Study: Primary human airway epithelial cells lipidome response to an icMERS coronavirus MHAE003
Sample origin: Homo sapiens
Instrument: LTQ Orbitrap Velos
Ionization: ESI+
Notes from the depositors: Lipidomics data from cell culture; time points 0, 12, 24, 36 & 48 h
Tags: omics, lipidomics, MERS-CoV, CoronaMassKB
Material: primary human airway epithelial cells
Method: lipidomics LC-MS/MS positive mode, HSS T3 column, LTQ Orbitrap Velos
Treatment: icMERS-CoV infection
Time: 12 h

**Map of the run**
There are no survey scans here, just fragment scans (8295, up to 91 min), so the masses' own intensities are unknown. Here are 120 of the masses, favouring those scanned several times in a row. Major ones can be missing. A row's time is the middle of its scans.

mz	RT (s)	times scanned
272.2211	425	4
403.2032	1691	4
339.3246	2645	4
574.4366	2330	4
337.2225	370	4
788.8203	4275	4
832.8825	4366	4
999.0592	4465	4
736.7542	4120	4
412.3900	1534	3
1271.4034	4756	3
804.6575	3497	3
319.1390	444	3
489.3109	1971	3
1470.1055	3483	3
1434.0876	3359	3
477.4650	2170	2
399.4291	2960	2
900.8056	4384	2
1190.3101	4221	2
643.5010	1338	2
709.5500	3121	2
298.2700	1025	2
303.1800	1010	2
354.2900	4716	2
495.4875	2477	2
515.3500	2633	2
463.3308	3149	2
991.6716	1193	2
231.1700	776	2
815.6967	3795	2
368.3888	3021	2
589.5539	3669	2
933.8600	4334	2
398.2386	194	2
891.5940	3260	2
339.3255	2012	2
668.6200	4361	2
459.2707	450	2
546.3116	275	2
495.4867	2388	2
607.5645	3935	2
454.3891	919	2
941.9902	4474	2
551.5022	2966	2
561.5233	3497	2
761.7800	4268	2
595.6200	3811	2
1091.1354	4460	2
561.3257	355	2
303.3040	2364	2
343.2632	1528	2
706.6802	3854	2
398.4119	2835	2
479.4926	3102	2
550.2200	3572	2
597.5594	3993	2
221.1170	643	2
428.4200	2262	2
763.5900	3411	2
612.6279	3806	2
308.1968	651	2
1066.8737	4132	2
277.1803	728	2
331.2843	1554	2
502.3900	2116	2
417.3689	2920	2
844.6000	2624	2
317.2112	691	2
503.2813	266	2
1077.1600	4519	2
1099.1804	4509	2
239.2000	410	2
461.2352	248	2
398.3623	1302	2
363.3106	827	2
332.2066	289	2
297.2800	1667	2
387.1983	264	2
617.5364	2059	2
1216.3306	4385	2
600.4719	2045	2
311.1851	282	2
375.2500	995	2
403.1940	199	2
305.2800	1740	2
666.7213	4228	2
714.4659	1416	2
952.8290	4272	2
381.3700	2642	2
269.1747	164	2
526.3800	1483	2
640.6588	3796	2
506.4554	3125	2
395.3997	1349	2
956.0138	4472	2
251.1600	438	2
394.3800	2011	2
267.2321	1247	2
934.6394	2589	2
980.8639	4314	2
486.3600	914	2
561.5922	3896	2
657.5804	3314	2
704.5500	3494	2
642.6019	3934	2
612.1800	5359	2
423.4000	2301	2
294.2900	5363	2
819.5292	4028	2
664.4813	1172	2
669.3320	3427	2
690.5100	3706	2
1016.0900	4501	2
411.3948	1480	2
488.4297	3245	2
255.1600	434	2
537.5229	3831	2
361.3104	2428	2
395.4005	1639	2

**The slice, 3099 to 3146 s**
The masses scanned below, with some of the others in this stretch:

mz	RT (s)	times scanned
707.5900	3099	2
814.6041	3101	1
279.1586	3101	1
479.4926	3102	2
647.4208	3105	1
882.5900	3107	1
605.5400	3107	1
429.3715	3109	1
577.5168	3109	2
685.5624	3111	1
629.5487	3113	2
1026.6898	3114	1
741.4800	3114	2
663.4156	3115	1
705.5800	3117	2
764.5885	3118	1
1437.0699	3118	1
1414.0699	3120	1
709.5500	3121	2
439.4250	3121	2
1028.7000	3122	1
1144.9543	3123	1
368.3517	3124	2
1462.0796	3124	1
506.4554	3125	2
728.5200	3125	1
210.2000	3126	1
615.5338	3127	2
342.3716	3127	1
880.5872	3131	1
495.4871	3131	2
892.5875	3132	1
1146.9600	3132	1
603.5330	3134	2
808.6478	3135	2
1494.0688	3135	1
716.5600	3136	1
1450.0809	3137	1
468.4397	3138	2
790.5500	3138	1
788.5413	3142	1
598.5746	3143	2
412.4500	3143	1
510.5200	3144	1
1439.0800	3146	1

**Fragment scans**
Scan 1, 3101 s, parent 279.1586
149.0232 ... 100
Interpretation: Likely formula C16H22O4 ([M+H]+, ion C16H23O4+).
Structure candidates for C16H22O4 [M+H]+, most likely first:
- Dibutyl phthalate, CCCCOC(=O)c1ccccc1C(=O)OCCCC, p=0.30
- Diisobutyl phthalate, CC(C)COC(=O)c1ccccc1C(=O)OCC(C)C, p=0.08
- Octyl hydrogen phthalate, CCCCCCCCOC(=O)c1ccccc1C(=O)O, p=0.07
- none of these, p=0.55
Peak assignments:
- 149.0232 C8H5O3+

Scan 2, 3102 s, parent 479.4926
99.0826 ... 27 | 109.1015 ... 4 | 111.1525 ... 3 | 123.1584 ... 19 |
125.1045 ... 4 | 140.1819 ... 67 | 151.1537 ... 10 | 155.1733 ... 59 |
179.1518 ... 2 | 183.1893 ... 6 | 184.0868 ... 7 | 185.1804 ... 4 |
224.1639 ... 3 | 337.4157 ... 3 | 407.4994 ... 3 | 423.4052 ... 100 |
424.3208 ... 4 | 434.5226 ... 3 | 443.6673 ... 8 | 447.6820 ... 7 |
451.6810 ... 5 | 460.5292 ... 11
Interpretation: The ion is C31H63N2O+. A better scan would help confirm this. Some main peaks are unassigned, so the spectrum may be mixed.

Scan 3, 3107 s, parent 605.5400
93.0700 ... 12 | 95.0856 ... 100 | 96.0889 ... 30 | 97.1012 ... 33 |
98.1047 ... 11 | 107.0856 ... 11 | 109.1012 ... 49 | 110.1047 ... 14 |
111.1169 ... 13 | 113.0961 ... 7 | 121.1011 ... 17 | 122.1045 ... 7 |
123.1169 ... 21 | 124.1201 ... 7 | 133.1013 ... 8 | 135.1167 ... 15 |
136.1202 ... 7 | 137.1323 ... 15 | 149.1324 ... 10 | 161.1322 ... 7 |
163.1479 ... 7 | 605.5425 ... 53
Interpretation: Fragments with one fitting formula: 163.1479 C12H19+, 161.1322 C12H17+, 149.1324 C11H17+, 137.1323 C10H17+, 135.1167 C10H15+, 133.1013 C10H13+, 123.1169 C9H15+, 121.1011 C9H13+, 111.1169 C8H15+, 109.1012 C8H13+, 107.0856 C8H11+, 97.1012 C7H13+, 95.0856 C7H11+, 93.0700 C7H9+. Ranked ion formulas (unconfirmed): C41H69N2O+ 0.50; C39H74O2P+ 0.50.

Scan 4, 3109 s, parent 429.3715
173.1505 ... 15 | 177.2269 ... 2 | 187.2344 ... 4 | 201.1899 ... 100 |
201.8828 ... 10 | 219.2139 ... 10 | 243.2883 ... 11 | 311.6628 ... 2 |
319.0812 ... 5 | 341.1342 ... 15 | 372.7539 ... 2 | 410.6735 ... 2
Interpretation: Reads as siloxane background ion. A better scan would help confirm this.

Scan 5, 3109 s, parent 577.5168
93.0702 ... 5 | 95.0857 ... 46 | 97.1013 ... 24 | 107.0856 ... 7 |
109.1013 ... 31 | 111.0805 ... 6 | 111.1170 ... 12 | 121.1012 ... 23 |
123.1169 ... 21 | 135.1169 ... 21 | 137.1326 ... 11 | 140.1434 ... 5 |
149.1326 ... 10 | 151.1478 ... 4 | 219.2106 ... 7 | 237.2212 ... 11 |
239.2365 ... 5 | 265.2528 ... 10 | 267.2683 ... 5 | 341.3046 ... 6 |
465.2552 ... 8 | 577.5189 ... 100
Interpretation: Likely formula C37H70O5 ([M+H-H2O]+, ion C37H69O4+).
Peak assignments:
- 577.5189 C37H69O4+ precursor
- 341.3046 C21H41O3+
- 267.2683 C18H35O+
- 265.2528 C18H33O+
- 239.2365 C16H31O+
- 237.2212 C16H29O+
- 219.2106 C16H27+
- 151.1478 C11H19+
- 149.1326 C11H17+
- 137.1326 C10H17+
- 135.1169 C10H15+
- 123.1169 C9H15+
- 121.1012 C9H13+
- 111.1170 C8H15+
- 111.0805 C7H11O+
- 109.1013 C8H13+
- 107.0856 C8H11+
- 97.1013 C7H13+
- 95.0857 C7H11+
- 93.0702 C7H9+

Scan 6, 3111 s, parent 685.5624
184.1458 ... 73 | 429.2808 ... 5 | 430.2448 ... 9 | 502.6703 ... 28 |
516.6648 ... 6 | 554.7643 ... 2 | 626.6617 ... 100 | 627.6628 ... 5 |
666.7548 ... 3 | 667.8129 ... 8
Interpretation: Reads as inorganic or metal-containing ion.

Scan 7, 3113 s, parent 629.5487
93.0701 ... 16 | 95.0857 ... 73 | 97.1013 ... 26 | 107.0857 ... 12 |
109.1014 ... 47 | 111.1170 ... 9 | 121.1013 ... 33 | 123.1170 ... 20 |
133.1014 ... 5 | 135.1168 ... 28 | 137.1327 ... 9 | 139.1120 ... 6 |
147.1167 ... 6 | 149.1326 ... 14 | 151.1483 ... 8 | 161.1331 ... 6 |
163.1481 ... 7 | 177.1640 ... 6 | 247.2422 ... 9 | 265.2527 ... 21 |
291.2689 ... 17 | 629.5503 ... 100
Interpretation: Ion formula probably C41H73O4+.
Peak assignments:
- 629.5503 C41H73O4+ precursor
- 291.2689 C20H35O+
- 265.2527 C18H33O+
- 247.2422 C18H31+
- 177.1640 C13H21+
- 163.1481 C12H19+
- 161.1331 C12H17+
- 151.1483 C11H19+
- 149.1326 C11H17+
- 147.1167 C11H15+
- 139.1120 C9H15O+
- 137.1327 C10H17+
- 135.1168 C10H15+
- 133.1014 C10H13+
- 123.1170 C9H15+
- 121.1013 C9H13+
- 111.1170 C8H15+
- 109.1014 C8H13+
- 107.0857 C8H11+
- 97.1013 C7H13+
- 95.0857 C7H11+
- 93.0701 C7H9+

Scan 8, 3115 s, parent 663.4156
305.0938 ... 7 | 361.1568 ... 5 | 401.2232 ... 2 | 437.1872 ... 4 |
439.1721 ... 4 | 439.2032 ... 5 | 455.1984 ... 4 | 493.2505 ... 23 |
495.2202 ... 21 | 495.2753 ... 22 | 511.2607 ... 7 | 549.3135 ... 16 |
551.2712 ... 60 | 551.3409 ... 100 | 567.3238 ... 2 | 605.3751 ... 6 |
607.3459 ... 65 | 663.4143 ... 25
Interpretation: Ion formula probably C32H55N8O7+. The call may need more than this one scan.
Peak assignments:
- 663.4143 C32H55N8O7+ precursor
- 605.3751 C29H49N8O6+
- 551.3409 C28H47N4O7+
- 549.3135 C25H41N8O6+
- 511.2607 C21H35N8O7+
- 493.2505 C21H33N8O6+
- 439.2032 C17H27N8O6+
- 437.1872 C17H25N8O6+

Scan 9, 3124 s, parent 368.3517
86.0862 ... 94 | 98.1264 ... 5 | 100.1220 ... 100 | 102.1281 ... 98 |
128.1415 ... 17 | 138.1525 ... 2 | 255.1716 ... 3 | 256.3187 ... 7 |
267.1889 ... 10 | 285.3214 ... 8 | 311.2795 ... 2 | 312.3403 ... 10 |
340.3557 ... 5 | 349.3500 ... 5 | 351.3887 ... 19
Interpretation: Ion formula probably C23H46NO2+. Some main peaks are unassigned, so the spectrum may be mixed.

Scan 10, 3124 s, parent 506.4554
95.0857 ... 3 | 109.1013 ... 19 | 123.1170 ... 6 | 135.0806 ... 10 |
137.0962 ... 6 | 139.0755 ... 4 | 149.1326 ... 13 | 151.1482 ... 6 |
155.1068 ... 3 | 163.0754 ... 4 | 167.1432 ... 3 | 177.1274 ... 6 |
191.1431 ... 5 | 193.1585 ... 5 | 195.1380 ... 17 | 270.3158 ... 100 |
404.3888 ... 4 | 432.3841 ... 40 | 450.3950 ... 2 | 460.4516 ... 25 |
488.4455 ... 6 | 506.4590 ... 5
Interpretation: Likely formula C32H59NO3 ([M+H]+, ion C32H60NO3+).
Peak assignments:
- 506.4590 C32H60NO3+ precursor
- 488.4455 C32H58NO2+
- 460.4516 C31H58NO+
- 432.3841 C28H50NO2+
- 404.3888 C27H50NO+
- 270.3158 C18H40N+
- 195.1380 C12H19O2+
- 193.1585 C13H21O+
- 191.1431 C13H19O+
- 177.1274 C12H17O+
- 151.1482 C11H19+
- 149.1326 C11H17+
- 139.0755 C8H11O2+
- 137.0962 C9H13O+
- 135.0806 C9H11O+
- 123.1170 C9H15+
- 109.1013 C8H13+

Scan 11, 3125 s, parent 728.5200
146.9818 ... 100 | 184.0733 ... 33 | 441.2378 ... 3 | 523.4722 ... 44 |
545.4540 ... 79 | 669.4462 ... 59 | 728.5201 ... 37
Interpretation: Likely formula C38H76NO8P ([M+Na]+, ion C38H76NNaO8P+).
Peak assignments:
- 728.5201 C38H76NNaO8P+ precursor
- 669.4462 C35H67NaO8P+
- 146.9818 C2H5NaO4P+

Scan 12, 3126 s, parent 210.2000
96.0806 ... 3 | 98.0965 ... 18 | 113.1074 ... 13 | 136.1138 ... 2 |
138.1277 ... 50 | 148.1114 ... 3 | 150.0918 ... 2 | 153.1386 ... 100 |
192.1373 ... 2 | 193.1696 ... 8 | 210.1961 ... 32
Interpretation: Unassigned.

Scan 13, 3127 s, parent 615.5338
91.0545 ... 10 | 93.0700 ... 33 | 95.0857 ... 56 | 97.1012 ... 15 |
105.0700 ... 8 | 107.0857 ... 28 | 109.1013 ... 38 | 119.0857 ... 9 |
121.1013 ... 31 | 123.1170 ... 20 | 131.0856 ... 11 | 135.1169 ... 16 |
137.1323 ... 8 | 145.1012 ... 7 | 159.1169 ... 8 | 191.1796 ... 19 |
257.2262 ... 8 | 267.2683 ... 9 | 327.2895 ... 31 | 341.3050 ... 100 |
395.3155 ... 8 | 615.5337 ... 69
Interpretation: Ion formula probably C40H71O4+.
Peak assignments:
- 615.5337 C40H71O4+ precursor
- 395.3155 C24H43O4+
- 341.3050 C21H41O3+
- 327.2895 C20H39O3+
- 267.2683 C18H35O+
- 257.2262 C19H29+
- 191.1796 C14H23+
- 159.1169 C12H15+
- 145.1012 C11H13+
- 137.1323 C10H17+
- 135.1169 C10H15+
- 131.0856 C10H11+
- 123.1170 C9H15+
- 121.1013 C9H13+
- 119.0857 C9H11+
- 109.1013 C8H13+
- 107.0857 C8H11+
- 105.0700 C8H9+
- 97.1012 C7H13+
- 95.0857 C7H11+
- 93.0700 C7H9+
- 91.0545 C7H7+

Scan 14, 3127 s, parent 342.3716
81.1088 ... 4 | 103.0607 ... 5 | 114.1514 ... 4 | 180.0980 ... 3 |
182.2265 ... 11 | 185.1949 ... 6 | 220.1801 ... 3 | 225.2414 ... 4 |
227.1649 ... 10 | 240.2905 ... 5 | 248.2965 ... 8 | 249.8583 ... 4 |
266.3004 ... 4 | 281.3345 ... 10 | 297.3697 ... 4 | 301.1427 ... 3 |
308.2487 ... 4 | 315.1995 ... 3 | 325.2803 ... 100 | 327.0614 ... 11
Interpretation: Ion formula probably C22H48NO+. A better scan would help confirm this. Some main peaks are unassigned, so the spectrum may be mixed.

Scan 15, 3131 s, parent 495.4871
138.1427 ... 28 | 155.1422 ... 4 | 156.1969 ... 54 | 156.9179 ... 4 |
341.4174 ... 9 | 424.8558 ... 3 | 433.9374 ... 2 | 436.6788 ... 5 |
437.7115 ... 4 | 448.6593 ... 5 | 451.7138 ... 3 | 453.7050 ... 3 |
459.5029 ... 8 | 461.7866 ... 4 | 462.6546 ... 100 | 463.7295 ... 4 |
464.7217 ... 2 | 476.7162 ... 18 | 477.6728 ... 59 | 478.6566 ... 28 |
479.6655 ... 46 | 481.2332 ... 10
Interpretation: The ion is C31H63N2O2+. A better scan would help confirm this.

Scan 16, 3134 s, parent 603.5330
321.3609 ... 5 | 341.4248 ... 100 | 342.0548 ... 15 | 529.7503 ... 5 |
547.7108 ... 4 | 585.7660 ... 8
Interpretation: Ion formula probably C39H71O4+. A better scan would help confirm this. Some main peaks are unassigned, so the spectrum may be mixed.

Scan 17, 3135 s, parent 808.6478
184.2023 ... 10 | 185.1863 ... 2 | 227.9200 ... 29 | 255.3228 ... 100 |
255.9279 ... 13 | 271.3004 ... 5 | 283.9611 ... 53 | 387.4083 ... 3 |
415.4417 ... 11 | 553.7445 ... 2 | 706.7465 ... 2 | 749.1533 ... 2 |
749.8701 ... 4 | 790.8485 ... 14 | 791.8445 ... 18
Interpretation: The ion is C44H90NO11+. A better scan would help confirm this. Some main peaks are unassigned, so the spectrum may be mixed.

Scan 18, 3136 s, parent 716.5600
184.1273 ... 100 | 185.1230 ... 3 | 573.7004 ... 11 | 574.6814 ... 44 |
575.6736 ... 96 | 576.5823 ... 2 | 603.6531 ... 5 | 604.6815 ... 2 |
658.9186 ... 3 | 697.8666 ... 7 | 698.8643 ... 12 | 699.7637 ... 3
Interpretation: Ion formula probably C40H79NO7P+. A better scan would help confirm this. Some main peaks are unassigned, so the spectrum may be mixed.

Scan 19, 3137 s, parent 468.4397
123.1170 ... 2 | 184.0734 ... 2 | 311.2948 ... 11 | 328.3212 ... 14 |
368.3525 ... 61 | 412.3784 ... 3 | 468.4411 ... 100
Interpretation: [M+H]+ of C29H57NO3; probably CCCCCCCCCCCCCCCCCC(=O)OCCN1C(C)(C)CC(O)CC1(C)C or a near isomer.
Peak assignments:
- 468.4411 C29H58NO3+ precursor
- 412.3784 C25H50NO3+
- 368.3525 C23H46NO2+
- 328.3212 C20H42NO2+
- 311.2948 C20H39O2+

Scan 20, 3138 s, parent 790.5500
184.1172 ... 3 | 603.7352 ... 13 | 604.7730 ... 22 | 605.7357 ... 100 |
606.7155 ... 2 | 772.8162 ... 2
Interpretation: The ion is C42H79NO10P+. What was isolated is the M+2 isotope of that ion.

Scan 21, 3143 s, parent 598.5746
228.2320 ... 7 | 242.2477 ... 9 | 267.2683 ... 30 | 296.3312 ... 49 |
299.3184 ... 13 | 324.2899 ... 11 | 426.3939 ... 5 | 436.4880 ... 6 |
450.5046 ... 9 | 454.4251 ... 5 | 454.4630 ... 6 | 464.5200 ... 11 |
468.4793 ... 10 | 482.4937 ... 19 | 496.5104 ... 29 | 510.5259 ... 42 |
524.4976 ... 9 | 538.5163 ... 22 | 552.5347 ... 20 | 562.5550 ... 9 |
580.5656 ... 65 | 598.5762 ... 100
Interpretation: Likely the lipid Cer 37:0;O3 (C37H75NO4, [M+H]+).
Peak assignments:
- 598.5762 C37H76NO4+ precursor
- 580.5656 C37H74NO3+
- 562.5550 C37H72NO2+
- 552.5347 C35H70NO3+
- 538.5163 C34H68NO3+
- 510.5259 C33H68NO2+
- 496.5104 C32H66NO2+
- 482.4937 C31H64NO2+
- 468.4793 C30H62NO2+
- 464.5200 C32H66N+
- 454.4630 C29H60NO2+
- 454.4251 C28H56NO3+
- 450.5046 C31H64N+
- 436.4880 C30H62N+
- 426.3939 C26H52NO3+
- 324.2899 C20H38NO2+
- 296.3312 C20H42N+
- 267.2683 C18H35O+
- 242.2477 C15H32NO+
- 228.2320 C14H30NO+

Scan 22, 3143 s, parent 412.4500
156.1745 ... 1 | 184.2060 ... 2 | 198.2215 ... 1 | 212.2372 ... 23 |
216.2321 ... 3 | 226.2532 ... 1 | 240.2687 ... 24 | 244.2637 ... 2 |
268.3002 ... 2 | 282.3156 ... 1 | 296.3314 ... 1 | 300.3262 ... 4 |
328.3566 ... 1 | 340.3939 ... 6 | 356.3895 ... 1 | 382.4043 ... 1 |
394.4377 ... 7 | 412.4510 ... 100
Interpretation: Likely formula C27H57NO ([M+H]+, ion C27H58NO+).
Peak assignments:
- 412.4510 C27H58NO+ precursor
- 382.4043 C25H52NO+
- 356.3895 C23H50NO+
- 340.3939 C23H50N+
- 300.3262 C19H42NO+
- 296.3314 C20H42N+
- 268.3002 C18H38N+
- 244.2637 C15H34NO+
- 240.2687 C16H34N+
- 216.2321 C13H30NO+
- 212.2372 C14H30N+
- 184.2060 C12H26N+

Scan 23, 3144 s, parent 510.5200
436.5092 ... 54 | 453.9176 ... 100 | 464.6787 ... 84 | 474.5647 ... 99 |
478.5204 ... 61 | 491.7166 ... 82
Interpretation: Reads as inorganic or metal-containing ion.

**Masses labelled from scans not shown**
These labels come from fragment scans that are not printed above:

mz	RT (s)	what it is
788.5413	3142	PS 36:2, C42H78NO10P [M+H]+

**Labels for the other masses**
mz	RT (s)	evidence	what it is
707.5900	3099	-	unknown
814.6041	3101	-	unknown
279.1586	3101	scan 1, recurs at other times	probably C16H22O4 [M+H]+ (perhaps background, or a peak's tail)
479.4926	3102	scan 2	probably C31H63N2O+ (the spectrum may be mixed)
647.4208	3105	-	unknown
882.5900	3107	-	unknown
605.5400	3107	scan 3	unknown
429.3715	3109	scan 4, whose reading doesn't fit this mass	unknown
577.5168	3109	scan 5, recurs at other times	probably C37H70O5 [M+H-H2O]+ (perhaps background, or a peak's tail)
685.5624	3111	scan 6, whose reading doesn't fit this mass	unknown
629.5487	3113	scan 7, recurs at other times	tentatively C41H73O4+ (perhaps background, or a peak's tail)
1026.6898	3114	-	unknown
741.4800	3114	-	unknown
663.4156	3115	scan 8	tentatively C32H55N8O7+
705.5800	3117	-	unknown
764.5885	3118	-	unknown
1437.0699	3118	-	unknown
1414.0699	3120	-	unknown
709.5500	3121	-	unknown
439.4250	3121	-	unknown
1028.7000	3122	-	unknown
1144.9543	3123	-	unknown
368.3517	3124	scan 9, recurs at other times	tentatively C23H46NO2+ (the spectrum may be mixed) (perhaps background, or a peak's tail)
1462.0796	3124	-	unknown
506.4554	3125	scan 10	probably C32H59NO3 [M+H]+
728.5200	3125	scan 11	probably C38H76NO8P [M+Na]+
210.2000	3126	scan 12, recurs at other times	unknown (perhaps background, or a peak's tail)
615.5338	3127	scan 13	tentatively C40H71O4+
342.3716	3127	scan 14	tentatively C22H48NO+ (the spectrum may be mixed)
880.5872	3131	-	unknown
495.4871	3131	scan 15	probably C31H63N2O2+
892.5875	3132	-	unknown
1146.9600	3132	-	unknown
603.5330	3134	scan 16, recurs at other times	tentatively C39H71O4+ (the spectrum may be mixed) (perhaps background, or a peak's tail)
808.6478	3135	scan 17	probably C44H90NO11+ (the spectrum may be mixed)
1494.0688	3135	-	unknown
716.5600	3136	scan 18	tentatively C40H79NO7P+ (the spectrum may be mixed)
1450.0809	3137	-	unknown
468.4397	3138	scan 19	likely CCCCCCCCCCCCCCCCCC(=O)OCCN1C(C)(C)CC(O)CC1(C)C or an isomer, C29H57NO3 [M+H]+, usually a lab contaminant
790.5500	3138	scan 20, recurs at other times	perhaps an isotope peak of C42H79NO10P+ (perhaps background, or a peak's tail)
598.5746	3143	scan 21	likely Cer 37:0;O3, C37H75NO4 [M+H]+
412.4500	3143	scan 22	probably C27H57NO [M+H]+
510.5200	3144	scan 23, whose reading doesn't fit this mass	unknown
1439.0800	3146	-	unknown